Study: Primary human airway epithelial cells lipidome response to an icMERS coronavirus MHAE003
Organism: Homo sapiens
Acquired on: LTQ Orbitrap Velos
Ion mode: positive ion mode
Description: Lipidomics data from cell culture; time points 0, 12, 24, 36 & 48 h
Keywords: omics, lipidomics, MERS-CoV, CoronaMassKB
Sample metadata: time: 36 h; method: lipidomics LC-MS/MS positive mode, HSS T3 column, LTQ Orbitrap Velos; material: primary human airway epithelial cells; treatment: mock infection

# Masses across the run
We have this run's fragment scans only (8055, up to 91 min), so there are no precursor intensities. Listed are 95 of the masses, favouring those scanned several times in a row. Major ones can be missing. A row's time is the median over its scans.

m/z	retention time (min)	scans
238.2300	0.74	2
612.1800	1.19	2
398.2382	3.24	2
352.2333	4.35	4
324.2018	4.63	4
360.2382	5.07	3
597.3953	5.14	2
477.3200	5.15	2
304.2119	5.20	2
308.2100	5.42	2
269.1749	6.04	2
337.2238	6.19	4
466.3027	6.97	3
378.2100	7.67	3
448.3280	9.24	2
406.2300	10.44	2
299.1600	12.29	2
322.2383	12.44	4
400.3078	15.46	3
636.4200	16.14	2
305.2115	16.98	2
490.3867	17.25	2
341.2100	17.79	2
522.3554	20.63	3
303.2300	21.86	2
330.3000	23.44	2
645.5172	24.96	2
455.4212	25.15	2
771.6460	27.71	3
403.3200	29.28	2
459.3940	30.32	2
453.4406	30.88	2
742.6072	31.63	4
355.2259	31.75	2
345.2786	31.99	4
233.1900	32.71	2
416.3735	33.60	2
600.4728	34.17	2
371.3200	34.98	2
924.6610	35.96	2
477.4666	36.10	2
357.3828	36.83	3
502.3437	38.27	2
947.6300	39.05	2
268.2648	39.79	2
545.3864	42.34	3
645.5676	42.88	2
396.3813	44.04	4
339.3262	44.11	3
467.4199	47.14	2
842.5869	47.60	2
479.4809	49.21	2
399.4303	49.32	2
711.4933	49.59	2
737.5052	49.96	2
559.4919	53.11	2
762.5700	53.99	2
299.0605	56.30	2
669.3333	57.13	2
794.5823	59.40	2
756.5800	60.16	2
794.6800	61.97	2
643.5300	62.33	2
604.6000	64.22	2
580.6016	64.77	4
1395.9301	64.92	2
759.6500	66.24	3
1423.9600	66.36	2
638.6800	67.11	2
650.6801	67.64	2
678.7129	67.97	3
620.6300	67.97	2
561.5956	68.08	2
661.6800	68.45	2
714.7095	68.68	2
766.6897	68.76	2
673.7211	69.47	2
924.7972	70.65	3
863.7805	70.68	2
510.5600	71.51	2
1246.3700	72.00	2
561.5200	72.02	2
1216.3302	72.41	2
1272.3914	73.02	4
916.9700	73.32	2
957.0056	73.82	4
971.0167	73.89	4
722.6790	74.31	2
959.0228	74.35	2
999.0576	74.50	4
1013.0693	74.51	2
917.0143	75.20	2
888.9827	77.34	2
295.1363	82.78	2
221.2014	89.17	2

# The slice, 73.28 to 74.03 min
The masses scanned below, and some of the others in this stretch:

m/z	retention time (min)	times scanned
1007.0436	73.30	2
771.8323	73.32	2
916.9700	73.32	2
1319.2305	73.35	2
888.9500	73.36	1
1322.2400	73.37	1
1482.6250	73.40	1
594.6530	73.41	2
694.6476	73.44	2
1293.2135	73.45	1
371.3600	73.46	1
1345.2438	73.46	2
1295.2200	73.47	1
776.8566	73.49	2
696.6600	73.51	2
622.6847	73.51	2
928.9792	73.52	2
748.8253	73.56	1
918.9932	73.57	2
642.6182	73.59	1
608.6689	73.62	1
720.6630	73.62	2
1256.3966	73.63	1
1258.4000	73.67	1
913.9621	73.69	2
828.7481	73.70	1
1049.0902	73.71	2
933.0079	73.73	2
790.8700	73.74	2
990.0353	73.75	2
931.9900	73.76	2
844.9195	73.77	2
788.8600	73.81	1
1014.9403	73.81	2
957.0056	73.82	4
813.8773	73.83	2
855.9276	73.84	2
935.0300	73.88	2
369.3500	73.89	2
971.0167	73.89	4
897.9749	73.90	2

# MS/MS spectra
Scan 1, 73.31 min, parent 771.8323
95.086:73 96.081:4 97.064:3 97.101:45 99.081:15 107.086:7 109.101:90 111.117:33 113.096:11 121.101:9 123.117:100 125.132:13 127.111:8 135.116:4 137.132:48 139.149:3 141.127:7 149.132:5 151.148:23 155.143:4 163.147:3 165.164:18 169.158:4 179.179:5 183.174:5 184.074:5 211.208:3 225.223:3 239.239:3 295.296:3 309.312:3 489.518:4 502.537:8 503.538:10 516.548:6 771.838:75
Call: Fragments with one fitting formula: 165.164 C12H21+, 151.148 C11H19+, 137.132 C10H17+, 125.132 C9H17+, 123.117 C9H15+, 121.101 C9H13+, 111.117 C8H15+, 109.101 C8H13+, 107.086 C8H11+, 97.101 C7H13+, 95.086 C7H11+. No formula scored well. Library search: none.

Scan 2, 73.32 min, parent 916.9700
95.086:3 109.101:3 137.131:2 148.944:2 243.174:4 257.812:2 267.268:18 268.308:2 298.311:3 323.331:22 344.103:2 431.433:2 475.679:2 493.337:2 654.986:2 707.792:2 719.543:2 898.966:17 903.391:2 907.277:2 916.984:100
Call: Fragments with one fitting formula: 109.101 C8H13+, 95.086 C7H11+. No formula scored well. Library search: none.

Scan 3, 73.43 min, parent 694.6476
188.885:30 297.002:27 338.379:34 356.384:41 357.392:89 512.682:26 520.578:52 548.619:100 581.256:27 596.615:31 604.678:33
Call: Tentative composition C47H84NO2+. This ion alone may not settle the call.

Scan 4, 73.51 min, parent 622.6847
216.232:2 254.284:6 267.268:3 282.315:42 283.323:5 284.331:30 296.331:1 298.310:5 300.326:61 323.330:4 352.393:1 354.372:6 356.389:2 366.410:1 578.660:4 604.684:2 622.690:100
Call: Tentative composition C42H88NO+. Confidence 0.57.
Annotated peaks:
- 622.690 C42H88NO+ (precursor)
- 578.660 C40H84N+ (loss of C2H4O)
- 354.372 C23H48NO+
- 323.330 C22H43O+
- 300.326 C19H42NO+
- 298.310 C19H40NO+
- 284.331 C19H42N+
- 282.315 C19H40N+
- 267.268 C18H35O+
- 254.284 C17H36N+

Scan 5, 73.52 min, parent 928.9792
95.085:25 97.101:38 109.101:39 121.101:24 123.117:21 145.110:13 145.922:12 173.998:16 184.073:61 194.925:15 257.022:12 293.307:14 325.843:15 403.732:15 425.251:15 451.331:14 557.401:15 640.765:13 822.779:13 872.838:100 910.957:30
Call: Fragments with one fitting formula: 123.117 C9H15+, 121.101 C9H13+, 109.101 C8H13+, 97.101 C7H13+, 95.085 C7H11+. No formula scored well. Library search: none.

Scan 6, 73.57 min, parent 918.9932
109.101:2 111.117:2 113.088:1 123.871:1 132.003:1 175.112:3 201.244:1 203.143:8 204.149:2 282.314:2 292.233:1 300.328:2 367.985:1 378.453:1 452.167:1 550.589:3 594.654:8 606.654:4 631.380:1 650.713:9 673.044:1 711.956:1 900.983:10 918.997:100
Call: Tentative composition C62H128NO2+. Confidence 0.54.
Annotated peaks:
- 918.997 C62H128NO2+ (precursor)
- 900.983 C62H126NO+ (loss of H2O)
- 650.713 C44H92NO+
- 606.654 C41H84NO+
- 594.654 C40H84NO+
- 550.589 C37H76NO+
- 300.328 C19H42NO+
- 282.314 C19H40N+
- 111.117 C8H15+
- 109.101 C8H13+

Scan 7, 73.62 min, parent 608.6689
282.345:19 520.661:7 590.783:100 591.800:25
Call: Tentative composition C41H86NO+.

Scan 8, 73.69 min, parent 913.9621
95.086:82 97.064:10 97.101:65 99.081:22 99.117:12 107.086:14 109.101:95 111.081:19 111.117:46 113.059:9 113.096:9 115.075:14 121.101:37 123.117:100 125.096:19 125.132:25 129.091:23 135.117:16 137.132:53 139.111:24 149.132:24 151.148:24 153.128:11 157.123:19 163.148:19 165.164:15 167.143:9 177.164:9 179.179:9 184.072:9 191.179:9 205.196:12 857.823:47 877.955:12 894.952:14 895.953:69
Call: Mass differences fit H2O to 895.953. Fragments with one fitting formula: 165.164 C12H21+, 163.148 C12H19+, 151.148 C11H19+, 149.132 C11H17+, 137.132 C10H17+, 135.117 C10H15+, 125.132 C9H17+, 123.117 C9H15+, 121.101 C9H13+, 111.117 C8H15+, 109.101 C8H13+, 107.086 C8H11+, 99.117 C7H15+, 97.101 C7H13+, 95.086 C7H11+. No formula scored well. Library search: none.

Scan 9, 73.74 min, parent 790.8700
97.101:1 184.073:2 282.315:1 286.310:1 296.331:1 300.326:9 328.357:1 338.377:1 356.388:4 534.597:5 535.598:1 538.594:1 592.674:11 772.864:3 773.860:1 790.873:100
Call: Mass differences fit H2O to 772.864. Fragments with one fitting formula: 97.101 C7H13+. No formula scored well. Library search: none.

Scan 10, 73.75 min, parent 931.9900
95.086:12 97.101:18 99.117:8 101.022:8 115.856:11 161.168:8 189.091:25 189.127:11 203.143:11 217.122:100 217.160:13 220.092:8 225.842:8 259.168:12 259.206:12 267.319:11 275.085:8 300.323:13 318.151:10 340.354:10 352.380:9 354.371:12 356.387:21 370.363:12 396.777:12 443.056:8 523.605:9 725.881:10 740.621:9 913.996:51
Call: Fragments with one fitting formula: 99.117 C7H15+, 97.101 C7H13+, 95.086 C7H11+. No formula scored well. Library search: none.

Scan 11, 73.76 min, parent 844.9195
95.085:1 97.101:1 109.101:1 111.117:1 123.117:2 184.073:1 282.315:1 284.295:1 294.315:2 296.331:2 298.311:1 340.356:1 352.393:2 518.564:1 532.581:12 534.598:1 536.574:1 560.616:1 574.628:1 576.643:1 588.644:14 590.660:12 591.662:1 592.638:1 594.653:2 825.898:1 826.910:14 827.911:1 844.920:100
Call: Mass differences fit H2O to 826.910. Fragments with one fitting formula: 123.117 C9H15+, 111.117 C8H15+, 109.101 C8H13+, 97.101 C7H13+, 95.085 C7H11+. No formula scored well. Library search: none.

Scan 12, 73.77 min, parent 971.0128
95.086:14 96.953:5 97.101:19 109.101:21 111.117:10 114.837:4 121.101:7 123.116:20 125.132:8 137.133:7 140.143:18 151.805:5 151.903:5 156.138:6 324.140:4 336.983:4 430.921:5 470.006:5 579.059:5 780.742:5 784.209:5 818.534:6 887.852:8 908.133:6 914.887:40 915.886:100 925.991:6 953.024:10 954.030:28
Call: Fragments with one fitting formula: 140.143 C9H18N+, 137.133 C10H17+, 125.132 C9H17+, 123.116 C9H15+, 121.101 C9H13+, 111.117 C8H15+, 109.101 C8H13+, 97.101 C7H13+, 95.086 C7H11+. No formula scored well. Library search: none.

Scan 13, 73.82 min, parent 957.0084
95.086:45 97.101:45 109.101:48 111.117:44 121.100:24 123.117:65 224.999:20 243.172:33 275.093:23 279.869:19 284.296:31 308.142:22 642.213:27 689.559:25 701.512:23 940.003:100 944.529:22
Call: Fragments with one fitting formula: 123.117 C9H15+, 111.117 C8H15+, 109.101 C8H13+, 97.101 C7H13+, 95.086 C7H11+. No formula scored well. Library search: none.

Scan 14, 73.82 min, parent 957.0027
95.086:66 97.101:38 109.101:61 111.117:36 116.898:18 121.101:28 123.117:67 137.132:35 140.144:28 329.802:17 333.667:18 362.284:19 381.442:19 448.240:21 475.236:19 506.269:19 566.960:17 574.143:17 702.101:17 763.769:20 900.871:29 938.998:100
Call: Mass differences fit H2O to 938.998. Fragments with one fitting formula: 140.144 C9H18N+, 137.132 C10H17+, 123.117 C9H15+, 121.101 C9H13+, 111.117 C8H15+, 109.101 C8H13+, 97.101 C7H13+, 95.086 C7H11+. No formula scored well. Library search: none.

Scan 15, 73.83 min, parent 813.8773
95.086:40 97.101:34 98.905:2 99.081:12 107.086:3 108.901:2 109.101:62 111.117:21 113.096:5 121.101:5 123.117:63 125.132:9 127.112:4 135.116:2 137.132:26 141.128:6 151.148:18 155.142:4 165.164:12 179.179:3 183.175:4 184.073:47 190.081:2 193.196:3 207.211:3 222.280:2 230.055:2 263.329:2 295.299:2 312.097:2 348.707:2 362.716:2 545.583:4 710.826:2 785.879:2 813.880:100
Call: Fragments with one fitting formula: 165.164 C12H21+, 151.148 C11H19+, 141.128 C9H17O+, 137.132 C10H17+, 125.132 C9H17+, 123.117 C9H15+, 121.101 C9H13+, 111.117 C8H15+, 109.101 C8H13+, 107.086 C8H11+, 97.101 C7H13+, 95.086 C7H11+. No formula scored well. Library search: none.

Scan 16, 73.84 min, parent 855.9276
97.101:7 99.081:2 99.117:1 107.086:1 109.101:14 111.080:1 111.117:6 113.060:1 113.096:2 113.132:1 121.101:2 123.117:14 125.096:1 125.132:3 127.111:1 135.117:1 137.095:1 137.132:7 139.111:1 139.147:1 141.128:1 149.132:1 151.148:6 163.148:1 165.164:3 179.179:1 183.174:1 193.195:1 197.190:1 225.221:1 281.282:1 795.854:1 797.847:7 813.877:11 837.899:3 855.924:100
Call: Fragments with one fitting formula: 165.164 C12H21+, 163.148 C12H19+, 151.148 C11H19+, 149.132 C11H17+, 139.147 C10H19+, 137.132 C10H17+, 125.132 C9H17+, 123.117 C9H15+, 121.101 C9H13+, 113.132 C8H17+, 111.117 C8H15+, 109.101 C8H13+, 107.086 C8H11+, 99.117 C7H15+, 97.101 C7H13+. No formula scored well. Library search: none.

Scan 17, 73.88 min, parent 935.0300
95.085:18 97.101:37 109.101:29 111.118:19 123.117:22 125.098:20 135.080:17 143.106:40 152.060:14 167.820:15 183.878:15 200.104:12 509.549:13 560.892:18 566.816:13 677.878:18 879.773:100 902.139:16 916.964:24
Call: Fragments with one fitting formula: 123.117 C9H15+, 111.118 C8H15+, 109.101 C8H13+, 97.101 C7H13+, 95.085 C7H11+. No formula scored well. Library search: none.

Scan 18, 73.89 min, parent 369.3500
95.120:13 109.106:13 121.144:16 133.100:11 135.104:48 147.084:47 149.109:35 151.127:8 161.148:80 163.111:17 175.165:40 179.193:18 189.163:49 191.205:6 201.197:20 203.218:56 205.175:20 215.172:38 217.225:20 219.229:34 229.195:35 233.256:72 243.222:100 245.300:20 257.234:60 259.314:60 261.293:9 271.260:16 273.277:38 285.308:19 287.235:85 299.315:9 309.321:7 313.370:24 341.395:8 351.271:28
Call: Composition C27H45+; not identified further. A better scan would help confirm this. Much of the strong signal is not assigned to this ion.

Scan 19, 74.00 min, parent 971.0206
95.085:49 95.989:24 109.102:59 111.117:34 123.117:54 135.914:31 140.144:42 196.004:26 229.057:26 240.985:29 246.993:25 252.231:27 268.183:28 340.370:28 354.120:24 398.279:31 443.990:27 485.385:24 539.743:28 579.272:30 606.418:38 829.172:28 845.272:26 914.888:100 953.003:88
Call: Fragments with one fitting formula: 140.144 C9H18N+, 123.117 C9H15+, 111.117 C8H15+, 109.102 C8H13+, 95.085 C7H11+. No formula scored well. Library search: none.

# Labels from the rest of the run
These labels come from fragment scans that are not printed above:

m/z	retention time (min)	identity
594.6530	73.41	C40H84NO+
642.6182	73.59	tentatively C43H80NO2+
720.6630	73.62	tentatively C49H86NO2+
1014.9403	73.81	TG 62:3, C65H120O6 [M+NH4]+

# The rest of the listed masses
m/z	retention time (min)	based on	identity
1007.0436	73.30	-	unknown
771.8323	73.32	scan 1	unknown
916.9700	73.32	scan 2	unknown
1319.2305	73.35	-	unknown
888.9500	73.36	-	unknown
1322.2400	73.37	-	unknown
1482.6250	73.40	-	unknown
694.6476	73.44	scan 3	tentatively C47H84NO2+
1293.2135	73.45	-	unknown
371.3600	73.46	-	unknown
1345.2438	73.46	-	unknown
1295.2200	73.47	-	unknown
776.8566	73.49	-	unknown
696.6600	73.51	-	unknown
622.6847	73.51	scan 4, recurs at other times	tentatively C42H88NO+ (perhaps background, or a peak's tail)
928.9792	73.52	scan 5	unknown
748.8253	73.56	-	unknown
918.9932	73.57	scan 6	tentatively C62H128NO2+
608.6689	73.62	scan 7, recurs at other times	tentatively C41H86NO+ (perhaps background, or a peak's tail)
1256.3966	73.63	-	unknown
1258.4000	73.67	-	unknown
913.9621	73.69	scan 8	unknown
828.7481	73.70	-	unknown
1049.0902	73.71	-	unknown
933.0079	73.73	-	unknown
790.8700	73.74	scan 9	unknown
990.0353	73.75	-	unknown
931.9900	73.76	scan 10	unknown
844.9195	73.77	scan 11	unknown
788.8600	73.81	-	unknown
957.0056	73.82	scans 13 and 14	unknown
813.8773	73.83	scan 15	unknown
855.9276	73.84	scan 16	unknown
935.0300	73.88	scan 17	unknown
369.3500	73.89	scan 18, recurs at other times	probably C27H45+ (the spectrum may be mixed) (perhaps background, or a peak's tail)
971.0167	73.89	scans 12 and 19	unknown
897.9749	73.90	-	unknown